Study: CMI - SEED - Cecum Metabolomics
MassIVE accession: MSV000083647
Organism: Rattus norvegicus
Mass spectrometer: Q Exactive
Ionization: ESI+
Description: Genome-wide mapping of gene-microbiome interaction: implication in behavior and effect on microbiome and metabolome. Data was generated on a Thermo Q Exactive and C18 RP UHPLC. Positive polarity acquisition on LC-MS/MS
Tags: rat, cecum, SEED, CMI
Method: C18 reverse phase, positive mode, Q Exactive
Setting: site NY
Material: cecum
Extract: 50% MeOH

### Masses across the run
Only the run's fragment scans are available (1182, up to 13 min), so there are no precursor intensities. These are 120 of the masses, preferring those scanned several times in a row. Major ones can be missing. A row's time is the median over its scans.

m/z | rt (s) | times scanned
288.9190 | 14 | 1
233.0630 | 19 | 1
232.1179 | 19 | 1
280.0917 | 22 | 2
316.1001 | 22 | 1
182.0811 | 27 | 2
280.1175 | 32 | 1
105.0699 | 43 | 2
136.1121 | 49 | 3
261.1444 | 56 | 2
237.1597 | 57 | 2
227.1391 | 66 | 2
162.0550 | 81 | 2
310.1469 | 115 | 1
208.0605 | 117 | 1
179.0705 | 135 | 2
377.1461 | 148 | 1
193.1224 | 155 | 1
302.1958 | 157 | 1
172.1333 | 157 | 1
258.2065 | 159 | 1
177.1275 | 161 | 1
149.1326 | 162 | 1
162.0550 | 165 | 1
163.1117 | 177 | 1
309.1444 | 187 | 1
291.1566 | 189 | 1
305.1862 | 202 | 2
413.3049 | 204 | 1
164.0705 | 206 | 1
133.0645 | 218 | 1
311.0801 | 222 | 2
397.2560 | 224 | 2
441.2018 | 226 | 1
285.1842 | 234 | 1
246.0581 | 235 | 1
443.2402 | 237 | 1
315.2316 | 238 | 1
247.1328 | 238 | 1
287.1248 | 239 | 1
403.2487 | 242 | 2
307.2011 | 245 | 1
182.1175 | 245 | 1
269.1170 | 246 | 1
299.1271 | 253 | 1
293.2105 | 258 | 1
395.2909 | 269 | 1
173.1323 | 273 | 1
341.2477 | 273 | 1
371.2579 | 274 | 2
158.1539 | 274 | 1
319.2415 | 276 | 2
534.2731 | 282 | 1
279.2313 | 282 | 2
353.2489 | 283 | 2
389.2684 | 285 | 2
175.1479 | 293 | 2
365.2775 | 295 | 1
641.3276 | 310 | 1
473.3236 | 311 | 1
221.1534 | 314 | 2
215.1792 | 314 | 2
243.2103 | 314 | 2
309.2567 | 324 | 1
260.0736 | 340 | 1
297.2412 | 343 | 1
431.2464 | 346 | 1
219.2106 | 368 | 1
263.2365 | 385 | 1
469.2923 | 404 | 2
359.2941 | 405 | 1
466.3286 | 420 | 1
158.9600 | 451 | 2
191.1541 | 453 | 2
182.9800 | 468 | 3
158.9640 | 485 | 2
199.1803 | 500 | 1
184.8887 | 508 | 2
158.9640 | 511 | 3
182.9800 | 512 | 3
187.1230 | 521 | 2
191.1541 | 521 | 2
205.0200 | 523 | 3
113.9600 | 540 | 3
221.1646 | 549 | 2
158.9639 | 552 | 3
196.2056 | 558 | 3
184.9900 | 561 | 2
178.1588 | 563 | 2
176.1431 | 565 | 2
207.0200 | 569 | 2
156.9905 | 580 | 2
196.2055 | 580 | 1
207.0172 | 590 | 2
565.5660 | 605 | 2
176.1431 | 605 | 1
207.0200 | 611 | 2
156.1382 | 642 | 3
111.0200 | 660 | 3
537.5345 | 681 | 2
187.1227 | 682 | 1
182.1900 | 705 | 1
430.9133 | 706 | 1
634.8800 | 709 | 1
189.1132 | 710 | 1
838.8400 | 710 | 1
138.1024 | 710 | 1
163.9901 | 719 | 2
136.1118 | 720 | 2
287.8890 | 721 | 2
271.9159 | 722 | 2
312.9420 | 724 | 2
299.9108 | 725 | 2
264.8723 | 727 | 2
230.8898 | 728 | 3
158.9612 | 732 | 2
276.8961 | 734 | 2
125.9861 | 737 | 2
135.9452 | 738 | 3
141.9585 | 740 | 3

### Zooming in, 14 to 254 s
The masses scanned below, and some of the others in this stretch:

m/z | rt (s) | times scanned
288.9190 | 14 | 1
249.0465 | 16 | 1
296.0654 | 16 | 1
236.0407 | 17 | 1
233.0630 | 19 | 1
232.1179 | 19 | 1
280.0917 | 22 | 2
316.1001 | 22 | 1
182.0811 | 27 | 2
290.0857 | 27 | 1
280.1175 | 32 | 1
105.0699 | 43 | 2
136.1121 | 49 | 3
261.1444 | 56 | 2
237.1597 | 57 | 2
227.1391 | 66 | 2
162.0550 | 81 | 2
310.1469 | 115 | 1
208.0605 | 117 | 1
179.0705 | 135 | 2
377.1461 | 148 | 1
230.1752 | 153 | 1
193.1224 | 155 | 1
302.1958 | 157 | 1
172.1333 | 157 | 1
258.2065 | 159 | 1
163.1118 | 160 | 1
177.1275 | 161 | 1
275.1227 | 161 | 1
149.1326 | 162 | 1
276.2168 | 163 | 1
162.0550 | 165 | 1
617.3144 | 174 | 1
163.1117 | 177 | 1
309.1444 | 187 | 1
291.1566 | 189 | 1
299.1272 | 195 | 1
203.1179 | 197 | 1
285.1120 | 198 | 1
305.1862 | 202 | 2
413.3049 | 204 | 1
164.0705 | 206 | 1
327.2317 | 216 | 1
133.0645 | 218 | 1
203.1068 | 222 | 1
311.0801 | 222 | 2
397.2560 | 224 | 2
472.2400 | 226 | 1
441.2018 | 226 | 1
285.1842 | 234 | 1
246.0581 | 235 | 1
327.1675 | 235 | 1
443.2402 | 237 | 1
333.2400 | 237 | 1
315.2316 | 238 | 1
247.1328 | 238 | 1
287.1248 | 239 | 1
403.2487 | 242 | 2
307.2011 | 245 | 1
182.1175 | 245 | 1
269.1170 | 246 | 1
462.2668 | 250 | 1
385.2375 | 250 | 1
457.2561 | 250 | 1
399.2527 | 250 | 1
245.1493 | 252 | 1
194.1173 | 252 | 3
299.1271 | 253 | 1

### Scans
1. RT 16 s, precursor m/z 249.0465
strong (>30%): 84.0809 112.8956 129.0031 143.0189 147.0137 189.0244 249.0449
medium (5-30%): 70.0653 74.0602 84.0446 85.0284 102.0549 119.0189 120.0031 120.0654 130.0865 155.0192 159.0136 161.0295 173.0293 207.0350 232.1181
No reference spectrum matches. Formula: undetermined. Precursor loses C2H4O2 to 189.0244, C5H7NO3 to 120.0031. By mass alone: 102.0549 C4H8NO2+, 85.0284 C4H5O2+, 84.0446 C4H6NO+, 74.0602 C3H8NO+, 70.0653 C4H8N+.

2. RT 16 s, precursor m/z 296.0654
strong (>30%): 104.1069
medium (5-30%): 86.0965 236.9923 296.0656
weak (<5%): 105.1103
Assigned product ions: 236.9923 C5H11KO6P+, 104.1069 C5H14NO+. Likely Glycero-3-phosphocholine, C[N+](C)(C)CCOP(=O)([O-])OCC(O)CO (C8H20NO6P, [M+K]+). Estimated probability 0.87.
Candidates for C8H20NO6P [M+K]+, with the chance of each:
- Glycero-3-phosphocholine, C[N+](C)(C)CCOP(=O)([O-])OCC(O)CO, p=87%
- none of these, p=13%

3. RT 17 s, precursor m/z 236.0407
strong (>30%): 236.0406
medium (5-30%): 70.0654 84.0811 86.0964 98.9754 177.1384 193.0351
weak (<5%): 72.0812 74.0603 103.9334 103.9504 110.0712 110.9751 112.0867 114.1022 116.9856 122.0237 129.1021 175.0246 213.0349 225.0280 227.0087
Tentative composition C6H12KN3NaO3+. Another ion of the same compound would help confirm this. Estimated probability 0.73.

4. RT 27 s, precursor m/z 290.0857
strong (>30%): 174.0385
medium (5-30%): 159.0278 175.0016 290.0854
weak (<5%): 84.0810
Assigned ions: 174.0385 C5H5N5NaO+, 159.0278 C5H4N4NaO+. Tentatively 2'-Deoxyguanosine, N=c1nc(O)c2ncn(C3CC(O)C(CO)O3)c2[nH]1 or a related isomer (C10H13N5O4, [M+Na]+). Estimated probability 0.62.
Candidates for C10H13N5O4 [M+Na]+, with the chance of each:
- 2'-Deoxyguanosine, N=c1nc(O)c2ncn(C3CC(O)C(CO)O3)c2[nH]1, p=39%
- Nc1nc(=O)c2ncn(C3OC(CO)CC3O)c2[nH]1, p=5%
- Nn1cnc2c(ncn2C2CC(O)C(CO)O2)c1=O, p=5%
- none of these, p=51%

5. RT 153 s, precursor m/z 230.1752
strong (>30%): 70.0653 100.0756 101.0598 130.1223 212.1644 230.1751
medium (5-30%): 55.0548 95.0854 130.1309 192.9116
Assigned ions: 212.1644 C12H22NO2+, 101.0598 C5H9O2+, 100.0756 C5H10NO+, 70.0653 C4H8N+. Composition C12H24NO3+; not identified further. Estimated probability 1.00.

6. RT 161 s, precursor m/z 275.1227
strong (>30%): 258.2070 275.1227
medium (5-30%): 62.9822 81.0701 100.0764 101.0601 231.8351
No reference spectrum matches. Formula: undetermined. By mass alone: 101.0601 C5H9O2+, 81.0701 C6H9+.

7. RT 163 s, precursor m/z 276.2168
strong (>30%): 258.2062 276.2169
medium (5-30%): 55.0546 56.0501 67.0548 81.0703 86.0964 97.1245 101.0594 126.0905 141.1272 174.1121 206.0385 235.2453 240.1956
Assigned product ions: 258.2062 C14H28NO3+, 174.1121 C8H16NO3+. Ion C14H30NO4+, likely [M+H]+ of C14H29NO4; structure open. Estimated probability 0.81.

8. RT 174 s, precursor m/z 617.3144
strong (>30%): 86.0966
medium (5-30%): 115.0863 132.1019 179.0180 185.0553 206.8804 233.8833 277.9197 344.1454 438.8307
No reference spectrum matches. Formula: undetermined. By mass alone: 132.1019 C6H14NO2+, 115.0863 C5H11N2O+, 86.0966 C5H12N+. Commonly read as 86.0966 (leucine or isoleucine immonium), though other structures fit.

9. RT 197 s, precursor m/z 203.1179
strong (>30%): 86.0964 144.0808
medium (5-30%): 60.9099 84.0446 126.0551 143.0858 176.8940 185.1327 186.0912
Ion C12H15N2O+, likely [M+H]+ of C12H14N2O; structure open. Estimated probability 0.95. Likely class: Indoles and derivatives.
Candidates for C12H14N2O [M+H]+, with the chance of each:
- N-Acetyltryptamine, CC(=O)NCCc1c[nH]c2ccccc12, p=19%
- none of these, p=81%

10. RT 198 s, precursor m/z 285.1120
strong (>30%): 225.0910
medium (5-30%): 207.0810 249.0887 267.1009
Fragment formulas: 267.1009 C17H15O3+, 225.0910 C15H13O2+, 207.0810 C15H11O+. Ion C17H17O4+, likely [M+H]+ of C17H16O4; structure open. Estimated probability 0.91.

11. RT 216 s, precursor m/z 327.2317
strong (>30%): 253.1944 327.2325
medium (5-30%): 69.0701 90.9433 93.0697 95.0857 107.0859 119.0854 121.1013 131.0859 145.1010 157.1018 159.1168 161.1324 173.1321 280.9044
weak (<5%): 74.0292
Assigned product ions: 253.1944 C19H25+, 161.1324 C12H17+, 159.1168 C12H15+, 145.1010 C11H13+, 121.1013 C9H13+, 119.0854 C9H11+. Composition C22H31O2+; not identified further. Estimated probability 0.99. Likely class: Steroids and steroid derivatives.

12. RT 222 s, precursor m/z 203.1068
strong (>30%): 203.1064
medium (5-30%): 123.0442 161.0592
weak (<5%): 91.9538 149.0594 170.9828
Assigned ions: 161.0592 C10H9O2+, 123.0442 C7H7O2+. Composition C13H15O2+; not identified further. Estimated probability 0.99.
Candidates for C13H16O3 [M+H-H2O]+, with the chance of each:
- spiro[3,4-dihydrochromene-2,1'-cyclopentane]-4,7-diol, Oc1ccc2c(c1)OC1(CCCC1)CC2O, p=10%
- none of these, p=90%

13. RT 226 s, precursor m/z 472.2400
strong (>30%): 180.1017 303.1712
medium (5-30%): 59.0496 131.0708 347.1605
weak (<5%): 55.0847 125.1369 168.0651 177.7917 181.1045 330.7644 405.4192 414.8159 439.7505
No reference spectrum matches. Formula: undetermined. By mass alone: 59.0496 C3H7O+.

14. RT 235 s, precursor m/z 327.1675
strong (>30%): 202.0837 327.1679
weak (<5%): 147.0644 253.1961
Ion C17H24N2NaO3+, likely [M+Na]+ of C17H24N2O3; structure open. A better scan would help confirm this. Estimated probability 0.87.

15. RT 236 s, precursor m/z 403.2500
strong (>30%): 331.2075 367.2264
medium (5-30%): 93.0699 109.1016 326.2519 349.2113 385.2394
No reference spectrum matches. Formula: undetermined. Precursor loses H2O to 385.2394. By mass alone: 109.1016 C8H13+, 93.0699 C7H9+.

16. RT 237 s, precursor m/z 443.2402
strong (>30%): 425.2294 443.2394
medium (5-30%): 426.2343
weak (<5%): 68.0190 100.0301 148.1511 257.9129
Composition C24H36NaO6+; not identified further. Estimated probability 0.91.

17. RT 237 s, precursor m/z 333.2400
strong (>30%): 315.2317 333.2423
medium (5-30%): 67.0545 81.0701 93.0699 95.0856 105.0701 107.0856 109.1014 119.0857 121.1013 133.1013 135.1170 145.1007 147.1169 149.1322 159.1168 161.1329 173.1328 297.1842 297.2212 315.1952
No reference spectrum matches. Formula: undetermined. By mass alone: 145.1007 C11H13+, 135.1170 C10H15+, 133.1013 C10H13+, 121.1013 C9H13+, 81.0701 C6H9+.

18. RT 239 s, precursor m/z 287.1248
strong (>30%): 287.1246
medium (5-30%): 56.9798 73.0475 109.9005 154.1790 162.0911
Tentative composition C15H20NaO4+. A better scan would help confirm this.

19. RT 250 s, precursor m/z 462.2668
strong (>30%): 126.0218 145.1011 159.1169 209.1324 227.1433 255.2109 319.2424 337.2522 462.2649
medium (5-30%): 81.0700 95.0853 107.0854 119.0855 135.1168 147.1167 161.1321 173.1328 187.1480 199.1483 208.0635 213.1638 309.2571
Fragment formulas: 337.2522 C24H33O+, 319.2424 C24H31+, 209.1324 C16H17+, 126.0218 C2H8NO3S+. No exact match. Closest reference: taurohyocholic acid, CC(CCC(=O)NCCS(=O)(=O)O)C1CCC2C3C(O)C(O)C4CC(O)CCC4(C)C3CCC12C ([M+H-2H2O]+ 480.2778), shifted by -18.0106 (-H2O). (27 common, 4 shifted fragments) Ion formula C26H40NO4S+. The link is tentative.

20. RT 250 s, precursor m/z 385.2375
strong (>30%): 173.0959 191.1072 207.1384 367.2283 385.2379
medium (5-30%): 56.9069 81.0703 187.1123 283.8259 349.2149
Assigned ions: 207.1384 C13H19O2+, 191.1072 C12H15O2+, 173.0959 C12H13O+. Composition C24H33O4+; not identified further. Estimated probability 0.94.

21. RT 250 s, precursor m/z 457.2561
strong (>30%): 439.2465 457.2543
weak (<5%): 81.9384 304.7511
Tentative composition C25H38NaO6+. Estimated probability 0.80.

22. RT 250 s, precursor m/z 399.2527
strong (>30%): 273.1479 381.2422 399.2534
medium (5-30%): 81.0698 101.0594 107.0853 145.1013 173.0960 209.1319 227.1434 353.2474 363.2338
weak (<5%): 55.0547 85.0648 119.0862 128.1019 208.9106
Fragments: 381.2422 C25H33O3+, 273.1479 C17H21O3+. Composition C25H35O4+; not identified further. Estimated probability 1.00.

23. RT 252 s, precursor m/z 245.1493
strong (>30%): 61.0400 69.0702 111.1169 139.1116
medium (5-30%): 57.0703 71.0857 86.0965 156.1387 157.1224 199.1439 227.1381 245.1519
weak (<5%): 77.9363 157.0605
Fragment formulas: 157.1224 C9H17O2+, 156.1387 C9H18NO+, 139.1116 C9H15O+, 111.1169 C8H15+, 71.0857 C5H11+, 69.0702 C5H9+. [M+H]+ of C11H20N2O4; best candidate, uncertain: 2-(carbamoylcarbamoyl)-2-ethyl-3-methylhexanoic acid, CCCC(C)C(CC)(C(=O)O)C(=O)NC(N)=O. Estimated probability 0.67.
Candidates for C11H20N2O4 [M+H]+, with the chance of each:
- 2-(carbamoylcarbamoyl)-2-ethyl-3-methylhexanoic acid, CCCC(C)C(CC)(C(=O)O)C(=O)NC(N)=O, p=67%
- none of these, p=33%

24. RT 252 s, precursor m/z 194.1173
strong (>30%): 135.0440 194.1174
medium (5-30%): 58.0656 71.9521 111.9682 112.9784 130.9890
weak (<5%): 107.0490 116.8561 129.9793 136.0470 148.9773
Assigned product ions: 135.0440 C8H7O2+, 58.0656 C3H8N+. Ion C11H16NO2+, likely [M]+ of C11H16NO2; structure open. Estimated probability 0.81.
Candidates for C11H16NO2 [M]+, with the chance of each:
- (4-carboxyphenyl)methyl-trimethylazanium, C[N+](C)(C)Cc1ccc(C(=O)O)cc1, p=48%
- (3-carboxyphenyl)methyl-trimethylazanium, C[N+](C)(C)Cc1cccc(C(=O)O)c1, p=3%
- none of these, p=49%

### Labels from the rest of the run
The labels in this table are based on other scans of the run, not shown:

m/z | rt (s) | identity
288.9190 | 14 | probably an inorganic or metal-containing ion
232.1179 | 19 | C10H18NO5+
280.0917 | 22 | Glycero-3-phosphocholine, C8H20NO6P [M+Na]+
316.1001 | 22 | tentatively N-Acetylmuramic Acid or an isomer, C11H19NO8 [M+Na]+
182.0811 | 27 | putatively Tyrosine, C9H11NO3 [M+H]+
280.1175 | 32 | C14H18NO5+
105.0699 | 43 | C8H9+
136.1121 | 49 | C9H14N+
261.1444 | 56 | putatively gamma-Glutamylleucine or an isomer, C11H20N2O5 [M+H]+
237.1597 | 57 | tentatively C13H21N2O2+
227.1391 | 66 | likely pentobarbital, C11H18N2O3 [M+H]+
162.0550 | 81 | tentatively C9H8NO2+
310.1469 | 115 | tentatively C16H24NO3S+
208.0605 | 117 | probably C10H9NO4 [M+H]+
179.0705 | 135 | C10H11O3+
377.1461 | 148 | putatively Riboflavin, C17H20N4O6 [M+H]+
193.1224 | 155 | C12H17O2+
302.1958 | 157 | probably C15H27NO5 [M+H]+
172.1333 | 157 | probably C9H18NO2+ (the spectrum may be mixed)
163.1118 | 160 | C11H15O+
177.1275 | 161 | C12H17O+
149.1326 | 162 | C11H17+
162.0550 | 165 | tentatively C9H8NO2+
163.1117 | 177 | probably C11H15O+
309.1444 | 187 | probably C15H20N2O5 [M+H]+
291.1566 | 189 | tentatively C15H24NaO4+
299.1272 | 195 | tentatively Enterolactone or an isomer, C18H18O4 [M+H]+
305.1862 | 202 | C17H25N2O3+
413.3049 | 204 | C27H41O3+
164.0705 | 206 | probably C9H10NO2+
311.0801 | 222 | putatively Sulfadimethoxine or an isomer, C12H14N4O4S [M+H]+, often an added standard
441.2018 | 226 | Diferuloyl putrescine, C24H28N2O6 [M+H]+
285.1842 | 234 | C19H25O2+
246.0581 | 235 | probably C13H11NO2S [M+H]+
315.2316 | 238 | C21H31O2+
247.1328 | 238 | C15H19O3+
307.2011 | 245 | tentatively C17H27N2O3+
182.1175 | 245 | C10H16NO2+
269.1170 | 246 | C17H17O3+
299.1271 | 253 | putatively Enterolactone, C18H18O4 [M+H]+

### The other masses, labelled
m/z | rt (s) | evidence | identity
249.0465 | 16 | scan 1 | unlabelled
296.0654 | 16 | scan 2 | likely Glycero-3-phosphocholine, C8H20NO6P [M+K]+
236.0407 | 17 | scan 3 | tentatively C6H12KN3NaO3+
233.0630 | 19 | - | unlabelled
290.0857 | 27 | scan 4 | tentatively 2'-Deoxyguanosine or an isomer, C10H13N5O4 [M+Na]+
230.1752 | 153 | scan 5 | C12H24NO3+
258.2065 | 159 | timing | probably [M+H-H2O]+ of the molecule that gives 276.2168 (C14H29NO4)
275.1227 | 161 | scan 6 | unlabelled
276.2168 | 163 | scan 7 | probably C14H29NO4 [M+H]+
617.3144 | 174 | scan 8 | unlabelled
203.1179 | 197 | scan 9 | probably C12H14N2O [M+H]+
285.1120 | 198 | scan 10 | probably C17H16O4 [M+H]+
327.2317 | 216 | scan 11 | C22H31O2+
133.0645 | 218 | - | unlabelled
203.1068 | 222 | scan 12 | C13H15O2+
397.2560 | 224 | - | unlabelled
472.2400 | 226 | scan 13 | unlabelled
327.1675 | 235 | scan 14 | probably C17H24N2O3 [M+Na]+
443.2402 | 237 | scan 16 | C24H36NaO6+
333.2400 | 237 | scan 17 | unlabelled
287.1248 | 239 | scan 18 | tentatively C15H20NaO4+
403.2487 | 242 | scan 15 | unlabelled
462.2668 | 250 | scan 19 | C26H40NO4S+
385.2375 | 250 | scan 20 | C24H33O4+
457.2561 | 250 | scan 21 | tentatively C25H38NaO6+
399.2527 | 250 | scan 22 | C25H35O4+
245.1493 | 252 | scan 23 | tentatively 2-(carbamoylcarbamoyl)-2-ethyl-3-methylhexanoic acid, C11H20N2O4 [M+H]+
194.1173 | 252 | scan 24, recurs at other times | probably C11H16NO2 [M]+ (perhaps background, or a peak's tail)

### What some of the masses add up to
- At 163 s, 2 masses probably come from one molecule, C14H29NO4: 276.2168 [M+H]+ and 258.2065 [M+H-H2O]+.